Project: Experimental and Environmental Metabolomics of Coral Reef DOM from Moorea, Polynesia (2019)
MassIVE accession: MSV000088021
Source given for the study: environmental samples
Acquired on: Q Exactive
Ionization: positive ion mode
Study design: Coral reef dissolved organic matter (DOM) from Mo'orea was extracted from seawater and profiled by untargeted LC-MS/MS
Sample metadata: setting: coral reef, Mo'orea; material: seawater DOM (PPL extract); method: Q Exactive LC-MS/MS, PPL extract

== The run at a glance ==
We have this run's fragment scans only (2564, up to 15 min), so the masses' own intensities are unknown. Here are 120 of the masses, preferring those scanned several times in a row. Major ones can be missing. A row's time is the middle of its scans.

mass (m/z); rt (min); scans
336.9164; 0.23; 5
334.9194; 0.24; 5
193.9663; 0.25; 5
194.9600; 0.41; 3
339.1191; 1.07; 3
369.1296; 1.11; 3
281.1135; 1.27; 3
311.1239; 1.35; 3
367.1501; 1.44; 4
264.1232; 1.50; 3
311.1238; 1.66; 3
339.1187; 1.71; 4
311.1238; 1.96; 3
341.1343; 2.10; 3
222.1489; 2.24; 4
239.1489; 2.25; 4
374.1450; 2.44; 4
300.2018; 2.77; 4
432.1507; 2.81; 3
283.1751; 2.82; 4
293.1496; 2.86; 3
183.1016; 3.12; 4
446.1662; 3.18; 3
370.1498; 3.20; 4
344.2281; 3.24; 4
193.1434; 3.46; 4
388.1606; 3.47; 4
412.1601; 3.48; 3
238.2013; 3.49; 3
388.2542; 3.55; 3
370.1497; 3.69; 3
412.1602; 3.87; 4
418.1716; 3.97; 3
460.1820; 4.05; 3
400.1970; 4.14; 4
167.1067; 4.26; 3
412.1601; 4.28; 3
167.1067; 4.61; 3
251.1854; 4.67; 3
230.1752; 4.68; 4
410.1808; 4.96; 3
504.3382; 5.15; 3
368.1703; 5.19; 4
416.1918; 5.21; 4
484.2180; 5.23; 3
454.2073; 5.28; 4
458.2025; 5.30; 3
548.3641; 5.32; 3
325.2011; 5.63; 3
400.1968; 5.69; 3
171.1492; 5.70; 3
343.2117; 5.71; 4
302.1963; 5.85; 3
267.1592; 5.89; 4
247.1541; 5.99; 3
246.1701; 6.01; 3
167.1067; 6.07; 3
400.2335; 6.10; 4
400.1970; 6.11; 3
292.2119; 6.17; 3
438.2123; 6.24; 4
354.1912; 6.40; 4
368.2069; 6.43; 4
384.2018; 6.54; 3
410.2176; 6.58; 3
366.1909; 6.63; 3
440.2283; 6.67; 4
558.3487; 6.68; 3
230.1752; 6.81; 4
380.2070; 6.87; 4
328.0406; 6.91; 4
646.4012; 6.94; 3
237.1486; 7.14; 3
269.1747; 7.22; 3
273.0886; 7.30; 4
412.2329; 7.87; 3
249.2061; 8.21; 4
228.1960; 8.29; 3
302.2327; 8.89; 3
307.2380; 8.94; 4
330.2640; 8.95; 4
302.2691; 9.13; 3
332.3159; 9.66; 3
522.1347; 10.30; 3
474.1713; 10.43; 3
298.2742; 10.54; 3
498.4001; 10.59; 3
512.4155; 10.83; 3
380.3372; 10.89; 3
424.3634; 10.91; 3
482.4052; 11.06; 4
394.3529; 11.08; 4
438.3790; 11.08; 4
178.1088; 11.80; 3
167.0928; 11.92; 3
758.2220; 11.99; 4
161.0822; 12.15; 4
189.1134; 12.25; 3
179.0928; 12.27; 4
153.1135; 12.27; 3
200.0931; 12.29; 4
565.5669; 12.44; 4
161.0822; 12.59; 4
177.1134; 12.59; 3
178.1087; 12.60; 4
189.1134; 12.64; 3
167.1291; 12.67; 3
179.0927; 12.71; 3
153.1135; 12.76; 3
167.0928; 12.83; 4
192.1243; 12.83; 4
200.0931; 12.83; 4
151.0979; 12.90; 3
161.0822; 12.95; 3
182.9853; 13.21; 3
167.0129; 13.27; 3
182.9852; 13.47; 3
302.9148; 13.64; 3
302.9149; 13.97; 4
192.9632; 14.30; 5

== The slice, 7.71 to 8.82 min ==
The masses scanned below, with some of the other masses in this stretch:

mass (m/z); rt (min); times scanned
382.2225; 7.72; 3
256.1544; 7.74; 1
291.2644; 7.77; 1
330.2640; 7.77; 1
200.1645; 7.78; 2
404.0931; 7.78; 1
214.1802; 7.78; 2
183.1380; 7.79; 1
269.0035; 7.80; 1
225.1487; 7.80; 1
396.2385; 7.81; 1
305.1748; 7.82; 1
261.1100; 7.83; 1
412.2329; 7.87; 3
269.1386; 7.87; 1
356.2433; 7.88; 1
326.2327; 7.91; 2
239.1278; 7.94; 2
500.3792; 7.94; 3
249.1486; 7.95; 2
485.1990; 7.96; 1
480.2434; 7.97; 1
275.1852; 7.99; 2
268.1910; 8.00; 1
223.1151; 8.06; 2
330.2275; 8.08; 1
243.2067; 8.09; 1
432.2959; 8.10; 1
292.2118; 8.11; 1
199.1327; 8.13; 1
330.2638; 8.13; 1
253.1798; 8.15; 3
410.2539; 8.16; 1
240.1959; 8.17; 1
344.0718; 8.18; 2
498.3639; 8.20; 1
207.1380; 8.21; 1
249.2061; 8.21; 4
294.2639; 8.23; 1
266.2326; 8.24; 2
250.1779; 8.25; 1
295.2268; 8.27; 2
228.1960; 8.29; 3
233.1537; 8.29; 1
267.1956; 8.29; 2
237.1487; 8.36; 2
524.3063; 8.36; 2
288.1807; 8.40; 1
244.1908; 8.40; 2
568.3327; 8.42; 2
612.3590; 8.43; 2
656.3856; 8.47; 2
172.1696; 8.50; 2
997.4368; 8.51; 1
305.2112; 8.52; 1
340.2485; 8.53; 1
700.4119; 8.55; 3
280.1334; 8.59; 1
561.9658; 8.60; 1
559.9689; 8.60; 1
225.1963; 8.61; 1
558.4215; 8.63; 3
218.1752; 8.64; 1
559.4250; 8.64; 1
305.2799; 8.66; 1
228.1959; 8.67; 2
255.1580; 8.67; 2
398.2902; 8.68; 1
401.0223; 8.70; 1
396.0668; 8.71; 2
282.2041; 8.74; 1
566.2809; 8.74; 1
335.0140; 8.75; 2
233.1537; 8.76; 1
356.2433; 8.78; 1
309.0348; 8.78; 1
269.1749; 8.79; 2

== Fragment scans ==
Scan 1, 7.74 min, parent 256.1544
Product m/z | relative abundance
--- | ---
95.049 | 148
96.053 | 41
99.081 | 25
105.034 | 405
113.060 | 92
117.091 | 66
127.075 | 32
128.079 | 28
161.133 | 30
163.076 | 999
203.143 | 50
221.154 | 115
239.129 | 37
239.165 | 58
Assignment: Likely formula C13H18O4 ([M+NH4]+, ion C13H22NO4+). Class: Benzene and substituted derivatives.
Fragment ions: m/z 163.076 C10H11O2+ | m/z 117.091 C6H13O2+ | m/z 113.060 C6H9O2+ | m/z 105.034 C7H5O+ | m/z 95.049 C6H7O+
Candidates for C13H18O4 [M+NH4]+, with the chance of each: 1-(2-hydroxypropoxy)propan-2-yl benzoate, CC(O)COCC(C)OC(=O)c1ccccc1, p=8% | 2-(2-hydroxypropoxy)propyl benzoate, CC(O)COC(C)COC(=O)c1ccccc1, p=5% | 3-(3-hydroxypropoxy)propyl benzoate, O=C(OCCCOCCCO)c1ccccc1, p=4% | not listed, p=83%

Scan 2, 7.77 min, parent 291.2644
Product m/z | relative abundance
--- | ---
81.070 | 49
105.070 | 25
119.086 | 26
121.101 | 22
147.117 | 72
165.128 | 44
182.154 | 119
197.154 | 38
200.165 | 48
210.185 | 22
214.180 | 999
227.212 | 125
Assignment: Formula candidates: C15H35N2O3+, score 0.10.

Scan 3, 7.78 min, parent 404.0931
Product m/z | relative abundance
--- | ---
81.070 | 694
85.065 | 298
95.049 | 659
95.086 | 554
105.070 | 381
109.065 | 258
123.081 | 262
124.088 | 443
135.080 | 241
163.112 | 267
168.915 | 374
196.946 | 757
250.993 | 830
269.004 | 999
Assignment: Formula candidates: C16H23NO7PS+, score 0.18. Fragments with one fitting formula: 163.112 C11H15O+, 135.080 C9H11O+, 123.081 C8H11O+, 109.065 C7H9O+, 105.070 C8H9+, 95.086 C7H11+, 95.049 C6H7O+, 85.065 C5H9O+, 81.070 C6H9+.

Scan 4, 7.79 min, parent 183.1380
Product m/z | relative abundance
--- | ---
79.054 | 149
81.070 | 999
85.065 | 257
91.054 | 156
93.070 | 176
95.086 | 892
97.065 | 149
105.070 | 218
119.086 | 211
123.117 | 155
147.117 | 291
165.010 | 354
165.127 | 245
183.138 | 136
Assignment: Ion formula C11H19O2+; adduct and structure open.
Fragment ions: m/z 183.138 C11H19O2+ precursor | m/z 165.127 C11H17O+ (loss of H2O) | m/z 147.117 C11H15+ (loss of 2 H2O) | m/z 123.117 C9H15+ (loss of C2H4O2) | m/z 119.086 C9H11+ | m/z 105.070 C8H9+ | m/z 97.065 C6H9O+ (loss of C5H10O) | m/z 95.086 C7H11+ (loss of C4H8O2) | m/z 93.070 C7H9+ (loss of C4H10O2) | m/z 91.054 C7H7+ | m/z 85.065 C5H9O+ (loss of C6H10O) | m/z 81.070 C6H9+ | m/z 79.054 C6H7+

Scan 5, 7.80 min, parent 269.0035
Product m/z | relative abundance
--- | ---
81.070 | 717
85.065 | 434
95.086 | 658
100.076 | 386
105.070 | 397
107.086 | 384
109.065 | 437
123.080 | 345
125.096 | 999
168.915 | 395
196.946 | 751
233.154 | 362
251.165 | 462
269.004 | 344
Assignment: No confident match or formula.

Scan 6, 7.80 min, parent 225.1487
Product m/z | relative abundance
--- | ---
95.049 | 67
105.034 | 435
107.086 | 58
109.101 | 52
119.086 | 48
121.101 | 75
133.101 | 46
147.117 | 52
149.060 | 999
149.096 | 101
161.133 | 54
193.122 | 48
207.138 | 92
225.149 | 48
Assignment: Likely formula C13H20O3 ([M+H]+, ion C13H21O3+). Some main peaks are unassigned, so the spectrum may be mixed.

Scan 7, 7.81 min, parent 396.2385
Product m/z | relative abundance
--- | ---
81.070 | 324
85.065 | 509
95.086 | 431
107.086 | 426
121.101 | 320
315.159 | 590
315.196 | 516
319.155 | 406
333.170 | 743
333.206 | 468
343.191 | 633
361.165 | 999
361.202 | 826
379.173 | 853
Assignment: Ion formula C21H34NO6+; adduct and structure open.
Fragment ions: m/z 361.202 C21H29O5+ (loss of H2O + NH3) | m/z 343.191 C21H27O4+ (loss of 2 H2O + NH3) | m/z 333.206 C20H29O4+ (loss of CH5NO2) | m/z 333.170 C19H25O5+ | m/z 319.155 C18H23O5+ | m/z 315.196 C20H27O3+ | m/z 315.159 C19H23O4+ | m/z 121.101 C9H13+ | m/z 107.086 C8H11+ | m/z 95.086 C7H11+ | m/z 85.065 C5H9O+ | m/z 81.070 C6H9+

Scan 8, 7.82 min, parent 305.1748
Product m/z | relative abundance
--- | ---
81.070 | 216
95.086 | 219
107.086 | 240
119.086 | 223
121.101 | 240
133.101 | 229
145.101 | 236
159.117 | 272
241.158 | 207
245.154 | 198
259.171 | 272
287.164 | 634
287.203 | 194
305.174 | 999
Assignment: Ion formula C18H25O4+; adduct and structure open.
Fragment ions: m/z 305.174 C18H25O4+ precursor | m/z 287.164 C18H23O3+ (loss of H2O) | m/z 245.154 C16H21O2+ (loss of C2H4O2) | m/z 241.158 C17H21O+ (loss of CH2O2 + H2O) | m/z 159.117 C12H15+ | m/z 145.101 C11H13+ | m/z 133.101 C10H13+ | m/z 121.101 C9H13+ | m/z 119.086 C9H11+ | m/z 107.086 C8H11+ | m/z 95.086 C7H11+ | m/z 81.070 C6H9+
Candidates for C18H24O4 [M+H]+, with the chance of each: CC(C=CC1(O)C(C)=C(C2CC2)C(=O)CC1(C)C)=CC(=O)O, p=8% | C=C1CCC(C2CC(=O)OC2=O)C(=O)CCC2C1CC2(C)C, p=6% | not listed, p=86%

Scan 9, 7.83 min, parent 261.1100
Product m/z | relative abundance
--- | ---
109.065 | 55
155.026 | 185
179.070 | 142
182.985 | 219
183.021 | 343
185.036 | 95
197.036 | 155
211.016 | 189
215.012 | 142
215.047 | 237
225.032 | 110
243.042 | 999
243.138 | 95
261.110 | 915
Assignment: Ion formula C13H18NaO4+; adduct and structure open. This scan alone may not settle the call. Some main peaks are unassigned, so the spectrum may be mixed.

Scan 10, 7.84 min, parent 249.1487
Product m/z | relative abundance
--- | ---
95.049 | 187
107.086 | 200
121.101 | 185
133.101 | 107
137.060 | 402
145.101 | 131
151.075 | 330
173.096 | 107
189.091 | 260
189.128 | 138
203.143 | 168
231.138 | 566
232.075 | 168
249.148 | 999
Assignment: Likely formula C15H20O3 ([M+H]+, ion C15H21O3+).
Fragment ions: m/z 249.148 C15H21O3+ precursor | m/z 231.138 C15H19O2+ (loss of H2O) | m/z 203.143 C14H19O+ (loss of CH2O2) | m/z 189.128 C13H17O+ (loss of C2H4O2) | m/z 189.091 C12H13O2+ (loss of C3H8O) | m/z 173.096 C12H13O+ (loss of C3H8O2) | m/z 151.075 C9H11O2+ (loss of C6H10O) | m/z 145.101 C11H13+ | m/z 137.060 C8H9O2+ | m/z 133.101 C10H13+ | m/z 121.101 C9H13+ | m/z 107.086 C8H11+ | m/z 95.049 C6H7O+

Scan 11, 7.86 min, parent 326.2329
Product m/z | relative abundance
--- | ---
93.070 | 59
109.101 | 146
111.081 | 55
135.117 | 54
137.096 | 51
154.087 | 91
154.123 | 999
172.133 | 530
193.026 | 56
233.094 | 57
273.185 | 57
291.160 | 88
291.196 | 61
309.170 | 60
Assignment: Ion formula C18H32NO4+; adduct and structure open.
Fragment ions: m/z 291.196 C18H27O3+ (loss of H2O + NH3) | m/z 273.185 C18H25O2+ (loss of 2 H2O + NH3) | m/z 172.133 C9H18NO2+ | m/z 154.123 C9H16NO+ | m/z 154.087 C8H12NO2+ | m/z 137.096 C9H13O+ | m/z 135.117 C10H15+ | m/z 111.081 C7H11O+ | m/z 109.101 C8H13+ | m/z 93.070 C7H9+

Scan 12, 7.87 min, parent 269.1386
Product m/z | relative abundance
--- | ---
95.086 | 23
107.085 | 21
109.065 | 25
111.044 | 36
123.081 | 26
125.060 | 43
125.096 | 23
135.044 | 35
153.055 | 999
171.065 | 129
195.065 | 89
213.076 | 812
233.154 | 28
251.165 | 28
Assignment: Likely formula C14H20O5 ([M+H]+, ion C14H21O5+).
Fragment ions: m/z 213.076 C10H13O5+ (loss of C4H8) | m/z 195.065 C10H11O4+ (loss of C4H10O) | m/z 171.065 C8H11O4+ (loss of C6H10O) | m/z 153.055 C8H9O3+ | m/z 125.060 C7H9O2+

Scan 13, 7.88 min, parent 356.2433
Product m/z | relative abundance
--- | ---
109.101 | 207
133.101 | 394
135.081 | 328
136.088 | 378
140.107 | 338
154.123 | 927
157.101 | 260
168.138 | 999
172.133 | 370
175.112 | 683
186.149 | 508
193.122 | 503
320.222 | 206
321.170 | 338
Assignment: Likely formula C19H33NO5 ([M+H]+, ion C19H34NO5+).
Fragment ions: m/z 320.222 C19H30NO3+ (loss of 2 H2O) | m/z 193.122 C12H17O2+ | m/z 186.149 C10H20NO2+ | m/z 175.112 C12H15O+ | m/z 172.133 C9H18NO2+ | m/z 168.138 C10H18NO+ | m/z 157.101 C12H13+ | m/z 154.123 C9H16NO+ | m/z 140.107 C8H14NO+ | m/z 136.088 C9H12O+• | m/z 135.081 C9H11O+ | m/z 133.101 C10H13+ | m/z 109.101 C8H13+

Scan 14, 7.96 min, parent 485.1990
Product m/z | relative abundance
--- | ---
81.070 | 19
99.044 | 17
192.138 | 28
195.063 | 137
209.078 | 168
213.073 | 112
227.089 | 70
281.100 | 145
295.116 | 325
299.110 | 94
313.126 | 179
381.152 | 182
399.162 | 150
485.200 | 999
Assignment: Likely formula C21H34O11 ([M+Na]+, ion C21H34NaO11+). Class: Carboxylic acids and derivatives.
Fragment ions: m/z 485.200 C21H34NaO11+ precursor | m/z 399.162 C17H28NaO9+ (loss of C4H6O2) | m/z 381.152 C17H26NaO8+ | m/z 313.126 C13H22NaO7+ | m/z 299.110 C12H20NaO7+ | m/z 295.116 C13H20NaO6+ | m/z 281.100 C12H18NaO6+ | m/z 227.089 C9H16NaO5+ | m/z 213.073 C8H14NaO5+ | m/z 209.078 C9H14NaO4+ | m/z 195.063 C8H12NaO4+ | m/z 99.044 C5H7O2+ | m/z 81.070 C6H9+
Candidates for C21H34O11 [M+Na]+, with the chance of each: COC(=O)CC(C)OC(=O)CC(C)OC(=O)CC(C)OC(=O)CC(C)OC(=O)CC(C)O (in silico), p=20% | not listed, p=80%

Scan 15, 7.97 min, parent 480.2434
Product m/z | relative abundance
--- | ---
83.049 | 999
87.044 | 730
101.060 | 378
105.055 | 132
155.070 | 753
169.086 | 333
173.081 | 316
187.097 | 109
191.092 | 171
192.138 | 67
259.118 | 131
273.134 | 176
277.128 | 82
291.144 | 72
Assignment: Appears at about the same time as scan 14, and together they fit one molecule, C21H34O11, as [M+Na]+ there and [M+NH4]+ here. So this ion is probably C21H38NO11+.
Fragment ions: m/z 291.144 C13H23O7+ | m/z 277.128 C12H21O7+ | m/z 273.134 C13H21O6+ | m/z 259.118 C12H19O6+ | m/z 192.138 C12H18NO+ | m/z 191.092 C8H15O5+ | m/z 187.097 C9H15O4+ | m/z 173.081 C8H13O4+ | m/z 169.086 C9H13O3+ | m/z 155.070 C8H11O3+ | m/z 105.055 C4H9O3+ | m/z 101.060 C5H9O2+ | m/z 87.044 C4H7O2+ | m/z 83.049 C5H7O+

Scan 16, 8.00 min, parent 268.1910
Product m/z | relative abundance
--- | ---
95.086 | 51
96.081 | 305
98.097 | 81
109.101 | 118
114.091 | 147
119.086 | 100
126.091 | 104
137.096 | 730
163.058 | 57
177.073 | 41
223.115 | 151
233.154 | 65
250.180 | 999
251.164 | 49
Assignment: Ion formula C15H26NO3+; adduct and structure open.
Fragment ions: m/z 251.164 C15H23O3+ (loss of NH3) | m/z 250.180 C15H24NO2+ (loss of H2O) | m/z 233.154 C15H21O2+ (loss of H2O + NH3) | m/z 137.096 C9H13O+ | m/z 126.091 C7H12NO+ | m/z 119.086 C9H11+ | m/z 114.091 C6H12NO+ | m/z 109.101 C8H13+ | m/z 98.097 C6H12N+ | m/z 96.081 C6H10N+ | m/z 95.086 C7H11+
Candidates for C15H25NO3 [M+H]+, with the chance of each: 2-[1-[(2-oxoazepan-1-yl)methyl]cyclohexyl]acetic acid, O=C(O)CC1(CN2CCCCCC2=O)CCCCC1, p=25% | not listed, p=75%

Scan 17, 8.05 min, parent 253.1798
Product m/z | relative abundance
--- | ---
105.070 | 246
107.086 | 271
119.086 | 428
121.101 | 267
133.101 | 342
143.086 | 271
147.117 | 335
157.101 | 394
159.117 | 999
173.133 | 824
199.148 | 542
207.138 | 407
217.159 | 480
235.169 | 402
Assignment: Ion formula C15H25O3+; adduct and structure open.
Fragment ions: m/z 235.169 C15H23O2+ (loss of H2O) | m/z 217.159 C15H21O+ (loss of 2 H2O) | m/z 207.138 C13H19O2+ (loss of C2H6O) | m/z 199.148 C15H19+ (loss of 3 H2O) | m/z 173.133 C13H17+ | m/z 159.117 C12H15+ | m/z 157.101 C12H13+ | m/z 147.117 C11H15+ | m/z 133.101 C10H13+ | m/z 121.101 C9H13+ | m/z 119.086 C9H11+ | m/z 107.086 C8H11+ | m/z 105.070 C8H9+

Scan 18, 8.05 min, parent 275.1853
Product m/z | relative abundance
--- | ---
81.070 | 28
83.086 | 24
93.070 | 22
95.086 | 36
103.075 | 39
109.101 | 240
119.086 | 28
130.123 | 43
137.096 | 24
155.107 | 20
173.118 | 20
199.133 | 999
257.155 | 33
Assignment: Likely formula C14H26O5 ([M+H]+, ion C14H27O5+). Class: Fatty Acyls.
Fragment ions: m/z 199.133 C11H19O3+ (loss of C3H8O2) | m/z 109.101 C8H13+

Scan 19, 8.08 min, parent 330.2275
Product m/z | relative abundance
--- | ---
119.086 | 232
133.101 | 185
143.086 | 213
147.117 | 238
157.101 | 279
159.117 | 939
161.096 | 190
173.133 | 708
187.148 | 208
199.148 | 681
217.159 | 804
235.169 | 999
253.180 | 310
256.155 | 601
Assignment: Ion formula C17H32NO5+; adduct and structure open.
Fragment ions: m/z 256.155 C13H22NO4+ (loss of C4H10O) | m/z 253.180 C15H25O3+ (loss of C2H7NO2) | m/z 235.169 C15H23O2+ | m/z 217.159 C15H21O+ | m/z 199.148 C15H19+ | m/z 187.148 C14H19+ | m/z 173.133 C13H17+ | m/z 161.096 C11H13O+ | m/z 159.117 C12H15+ | m/z 157.101 C12H13+ | m/z 147.117 C11H15+ | m/z 143.086 C11H11+ | m/z 133.101 C10H13+ | m/z 119.086 C9H11+

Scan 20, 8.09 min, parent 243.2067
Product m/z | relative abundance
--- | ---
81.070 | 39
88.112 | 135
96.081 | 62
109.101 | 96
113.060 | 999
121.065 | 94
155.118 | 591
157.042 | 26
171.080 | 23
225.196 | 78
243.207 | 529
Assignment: Likely formula C13H26N2O2 ([M+H]+, ion C13H27N2O2+).
Fragment ions: m/z 243.207 C13H27N2O2+ precursor | m/z 225.196 C13H25N2O+ (loss of H2O) | m/z 155.118 C8H15N2O+ (loss of C5H12O) | m/z 121.065 C8H9O+ | m/z 113.060 C6H9O2+ | m/z 109.101 C8H13+ | m/z 96.081 C6H10N+ | m/z 88.112 C5H14N+

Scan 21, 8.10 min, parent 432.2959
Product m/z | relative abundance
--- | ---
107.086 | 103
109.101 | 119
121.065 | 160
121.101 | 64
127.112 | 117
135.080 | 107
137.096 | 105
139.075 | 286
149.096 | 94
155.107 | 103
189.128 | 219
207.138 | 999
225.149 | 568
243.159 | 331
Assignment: Likely formula C22H38O7 ([M+NH4]+, ion C22H42NO7+).
Fragment ions: m/z 243.159 C13H23O4+ | m/z 225.149 C13H21O3+ | m/z 207.138 C13H19O2+ | m/z 189.128 C13H17O+ | m/z 155.107 C9H15O2+ | m/z 149.096 C10H13O+ | m/z 139.075 C8H11O2+ | m/z 137.096 C9H13O+ | m/z 135.080 C9H11O+ | m/z 127.112 C8H15O+ | m/z 121.101 C9H13+ | m/z 121.065 C8H9O+ | m/z 109.101 C8H13+ | m/z 107.086 C8H11+

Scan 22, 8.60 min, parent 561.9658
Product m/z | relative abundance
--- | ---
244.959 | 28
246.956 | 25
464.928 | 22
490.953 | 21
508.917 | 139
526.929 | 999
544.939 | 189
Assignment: Reads as inorganic or metal-containing ion.

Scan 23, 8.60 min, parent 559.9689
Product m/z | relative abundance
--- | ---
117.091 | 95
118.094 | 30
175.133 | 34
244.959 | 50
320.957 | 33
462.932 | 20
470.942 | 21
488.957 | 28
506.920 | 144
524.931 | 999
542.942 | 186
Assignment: Reads as inorganic or metal-containing ion.

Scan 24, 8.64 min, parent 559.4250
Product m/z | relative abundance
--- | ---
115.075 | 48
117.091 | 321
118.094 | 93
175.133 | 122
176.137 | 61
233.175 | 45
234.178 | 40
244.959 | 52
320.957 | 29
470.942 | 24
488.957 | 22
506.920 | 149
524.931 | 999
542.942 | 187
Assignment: Ion formula C27H60NO10+; adduct and structure open. The selected precursor is its M+1 isotope peak.

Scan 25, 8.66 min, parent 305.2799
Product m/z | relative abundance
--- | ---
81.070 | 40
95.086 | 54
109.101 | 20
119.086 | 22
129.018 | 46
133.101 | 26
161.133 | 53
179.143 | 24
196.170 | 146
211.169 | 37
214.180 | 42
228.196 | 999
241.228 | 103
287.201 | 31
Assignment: Ion formula probably C16H37N2O3+. This ion alone may not settle the call.
Fragment ions: m/z 241.228 C14H29N2O+ | m/z 228.196 C13H26NO2+ | m/z 161.133 C12H17+ | m/z 95.086 C7H11+

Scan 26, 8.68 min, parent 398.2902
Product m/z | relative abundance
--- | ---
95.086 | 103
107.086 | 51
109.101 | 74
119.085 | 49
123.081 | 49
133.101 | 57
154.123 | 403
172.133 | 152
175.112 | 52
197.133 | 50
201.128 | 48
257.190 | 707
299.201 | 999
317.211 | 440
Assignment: Ion formula probably C22H40NO5+.
Fragment ions: m/z 317.211 C20H29O3+ | m/z 299.201 C20H27O2+ | m/z 201.128 C14H17O+ | m/z 197.133 C15H17+ | m/z 175.112 C12H15O+ | m/z 172.133 C9H18NO2+ | m/z 154.123 C9H16NO+ | m/z 133.101 C10H13+ | m/z 123.081 C8H11O+ | m/z 119.085 C9H11+ | m/z 109.101 C8H13+ | m/z 107.086 C8H11+ | m/z 95.086 C7H11+

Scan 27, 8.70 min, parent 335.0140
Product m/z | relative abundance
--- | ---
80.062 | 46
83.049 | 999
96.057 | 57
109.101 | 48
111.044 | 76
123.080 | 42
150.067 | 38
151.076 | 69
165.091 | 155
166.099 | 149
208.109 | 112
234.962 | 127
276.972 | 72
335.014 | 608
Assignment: Formula candidates: C9H13NaO10P+, score 0.26. Fragments with one fitting formula: 111.044 C6H7O2+, 83.049 C5H7O+.

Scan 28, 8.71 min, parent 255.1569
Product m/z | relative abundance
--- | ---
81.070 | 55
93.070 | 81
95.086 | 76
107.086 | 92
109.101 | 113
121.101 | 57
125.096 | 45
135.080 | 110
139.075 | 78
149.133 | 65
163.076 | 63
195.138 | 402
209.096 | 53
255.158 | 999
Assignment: Likely formula C12H24O4 ([M+Na]+, ion C12H24NaO4+).
Fragment ions: m/z 255.158 C12H24NaO4+ precursor | m/z 195.138 C12H19O2+ | m/z 149.133 C11H17+ | m/z 139.075 C8H11O2+ | m/z 135.080 C9H11O+ | m/z 125.096 C8H13O+ | m/z 121.101 C9H13+ | m/z 109.101 C8H13+ | m/z 107.086 C8H11+ | m/z 95.086 C7H11+ | m/z 93.070 C7H9+ | m/z 81.070 C6H9+

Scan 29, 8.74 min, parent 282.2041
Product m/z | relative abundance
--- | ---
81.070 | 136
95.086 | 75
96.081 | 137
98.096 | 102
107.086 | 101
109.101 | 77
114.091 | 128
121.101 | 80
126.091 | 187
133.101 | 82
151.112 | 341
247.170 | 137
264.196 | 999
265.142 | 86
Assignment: Fragments with one fitting formula: 114.091 C6H12NO+, 98.096 C6H12N+, 81.070 C6H9+.

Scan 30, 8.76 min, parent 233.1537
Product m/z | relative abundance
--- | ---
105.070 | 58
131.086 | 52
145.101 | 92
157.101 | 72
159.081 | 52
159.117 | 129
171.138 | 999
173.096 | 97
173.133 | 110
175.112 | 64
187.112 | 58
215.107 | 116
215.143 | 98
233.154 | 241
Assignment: Ion formula C15H21O2+; adduct and structure open.

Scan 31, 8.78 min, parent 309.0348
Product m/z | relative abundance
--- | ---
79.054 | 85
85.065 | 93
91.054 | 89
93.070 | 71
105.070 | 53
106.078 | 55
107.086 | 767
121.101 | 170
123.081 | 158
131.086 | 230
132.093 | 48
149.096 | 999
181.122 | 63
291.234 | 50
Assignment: Formula candidates: C15H14ClO3S+, score 0.10. Fragments with one fitting formula: 107.086 C8H11+, 105.070 C8H9+, 93.070 C7H9+, 91.054 C7H7+, 85.065 C5H9O+, 79.054 C6H7+.

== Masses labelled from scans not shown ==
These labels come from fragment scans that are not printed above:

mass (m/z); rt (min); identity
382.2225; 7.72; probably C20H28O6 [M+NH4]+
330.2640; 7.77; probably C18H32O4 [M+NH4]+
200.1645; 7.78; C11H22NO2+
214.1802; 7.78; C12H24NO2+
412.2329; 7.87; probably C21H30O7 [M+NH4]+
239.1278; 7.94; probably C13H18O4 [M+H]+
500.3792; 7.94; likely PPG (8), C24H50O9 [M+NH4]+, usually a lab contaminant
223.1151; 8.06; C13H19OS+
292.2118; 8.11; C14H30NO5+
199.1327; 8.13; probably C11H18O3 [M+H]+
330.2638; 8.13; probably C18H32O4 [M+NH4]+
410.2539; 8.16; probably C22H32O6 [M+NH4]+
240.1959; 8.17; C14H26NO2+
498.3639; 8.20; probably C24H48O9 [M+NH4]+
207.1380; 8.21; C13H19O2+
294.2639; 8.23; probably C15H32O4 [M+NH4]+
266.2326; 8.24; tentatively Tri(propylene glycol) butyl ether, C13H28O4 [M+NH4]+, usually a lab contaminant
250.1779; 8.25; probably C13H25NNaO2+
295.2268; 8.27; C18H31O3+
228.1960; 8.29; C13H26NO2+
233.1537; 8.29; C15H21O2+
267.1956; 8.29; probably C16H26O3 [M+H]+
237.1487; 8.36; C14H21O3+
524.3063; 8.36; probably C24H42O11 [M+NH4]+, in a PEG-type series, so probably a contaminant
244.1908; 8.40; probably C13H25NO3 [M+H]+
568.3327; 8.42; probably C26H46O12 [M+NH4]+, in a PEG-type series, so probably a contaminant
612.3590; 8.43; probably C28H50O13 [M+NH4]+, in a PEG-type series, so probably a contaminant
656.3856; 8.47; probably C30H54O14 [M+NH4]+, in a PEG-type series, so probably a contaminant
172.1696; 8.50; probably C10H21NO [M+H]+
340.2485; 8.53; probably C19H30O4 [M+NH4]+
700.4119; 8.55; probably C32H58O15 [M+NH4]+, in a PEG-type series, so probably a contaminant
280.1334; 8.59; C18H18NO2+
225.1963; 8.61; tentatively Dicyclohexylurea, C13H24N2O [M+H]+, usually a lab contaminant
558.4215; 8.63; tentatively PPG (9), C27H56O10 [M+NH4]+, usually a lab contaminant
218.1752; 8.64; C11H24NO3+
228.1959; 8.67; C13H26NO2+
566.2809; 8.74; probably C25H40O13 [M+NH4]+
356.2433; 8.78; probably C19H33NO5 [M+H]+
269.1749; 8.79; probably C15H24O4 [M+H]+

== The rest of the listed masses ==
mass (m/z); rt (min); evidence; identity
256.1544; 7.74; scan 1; probably C13H18O4 [M+NH4]+
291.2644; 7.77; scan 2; unknown
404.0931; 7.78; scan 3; unknown
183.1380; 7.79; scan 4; C11H19O2+
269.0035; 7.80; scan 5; unknown
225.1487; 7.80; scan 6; probably C13H20O3 [M+H]+ (the spectrum may be mixed)
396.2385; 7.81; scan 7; C21H34NO6+
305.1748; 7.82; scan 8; C18H25O4+
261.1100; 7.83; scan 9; probably C13H18NaO4+ (the spectrum may be mixed)
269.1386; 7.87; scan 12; probably C14H20O5 [M+H]+
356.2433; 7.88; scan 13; probably C19H33NO5 [M+H]+
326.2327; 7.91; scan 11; C18H32NO4+
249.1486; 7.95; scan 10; probably C15H20O3 [M+H]+
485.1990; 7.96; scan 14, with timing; probably [M+Na]+ of the molecule that gives 480.2434 (C21H34O11)
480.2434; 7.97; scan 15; probably C21H34O11 [M+NH4]+
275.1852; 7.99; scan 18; probably C14H26O5 [M+H]+
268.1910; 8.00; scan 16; C15H26NO3+
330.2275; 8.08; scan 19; C17H32NO5+
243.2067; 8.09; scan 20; probably C13H26N2O2 [M+H]+
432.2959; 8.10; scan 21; probably C22H38O7 [M+NH4]+
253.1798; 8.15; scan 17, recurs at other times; C15H25O3+ (perhaps background, or a peak's tail)
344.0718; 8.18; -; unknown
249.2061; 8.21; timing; probably [M+H]+ of the molecule that gives 266.2326 (tentatively Tri(propylene glycol) butyl ether), usually a lab contaminant
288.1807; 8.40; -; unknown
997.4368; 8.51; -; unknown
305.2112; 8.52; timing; probably [M+H-H2O]+ of the molecule that gives 340.2485 (C19H30O4)
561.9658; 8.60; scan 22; probably an inorganic or metal-containing ion
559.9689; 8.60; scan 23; probably an inorganic or metal-containing ion
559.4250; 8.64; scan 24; perhaps an isotope peak of C27H60NO10+
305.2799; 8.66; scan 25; tentatively C16H37N2O3+
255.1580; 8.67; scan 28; probably C12H24O4 [M+Na]+
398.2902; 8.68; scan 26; tentatively C22H40NO5+
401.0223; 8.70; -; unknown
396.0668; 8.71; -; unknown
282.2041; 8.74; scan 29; unknown
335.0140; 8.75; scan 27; unknown
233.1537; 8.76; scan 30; probably C15H21O2+
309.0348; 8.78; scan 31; unknown

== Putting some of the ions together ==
- At 7.97 min, 2 masses probably come from one molecule, C21H34O11: 480.2434 [M+NH4]+ and 485.1990 [M+Na]+.
- At 8.24 min, 2 masses probably come from one molecule, tentatively Tri(propylene glycol) butyl ether (C13H28O4), usually a lab contaminant: 266.2326 [M+NH4]+ and 249.2061 [M+H]+.
- At 8.53 min, 2 masses probably come from one molecule, C19H30O4: 340.2485 [M+NH4]+ and 305.2112 [M+H-H2O]+.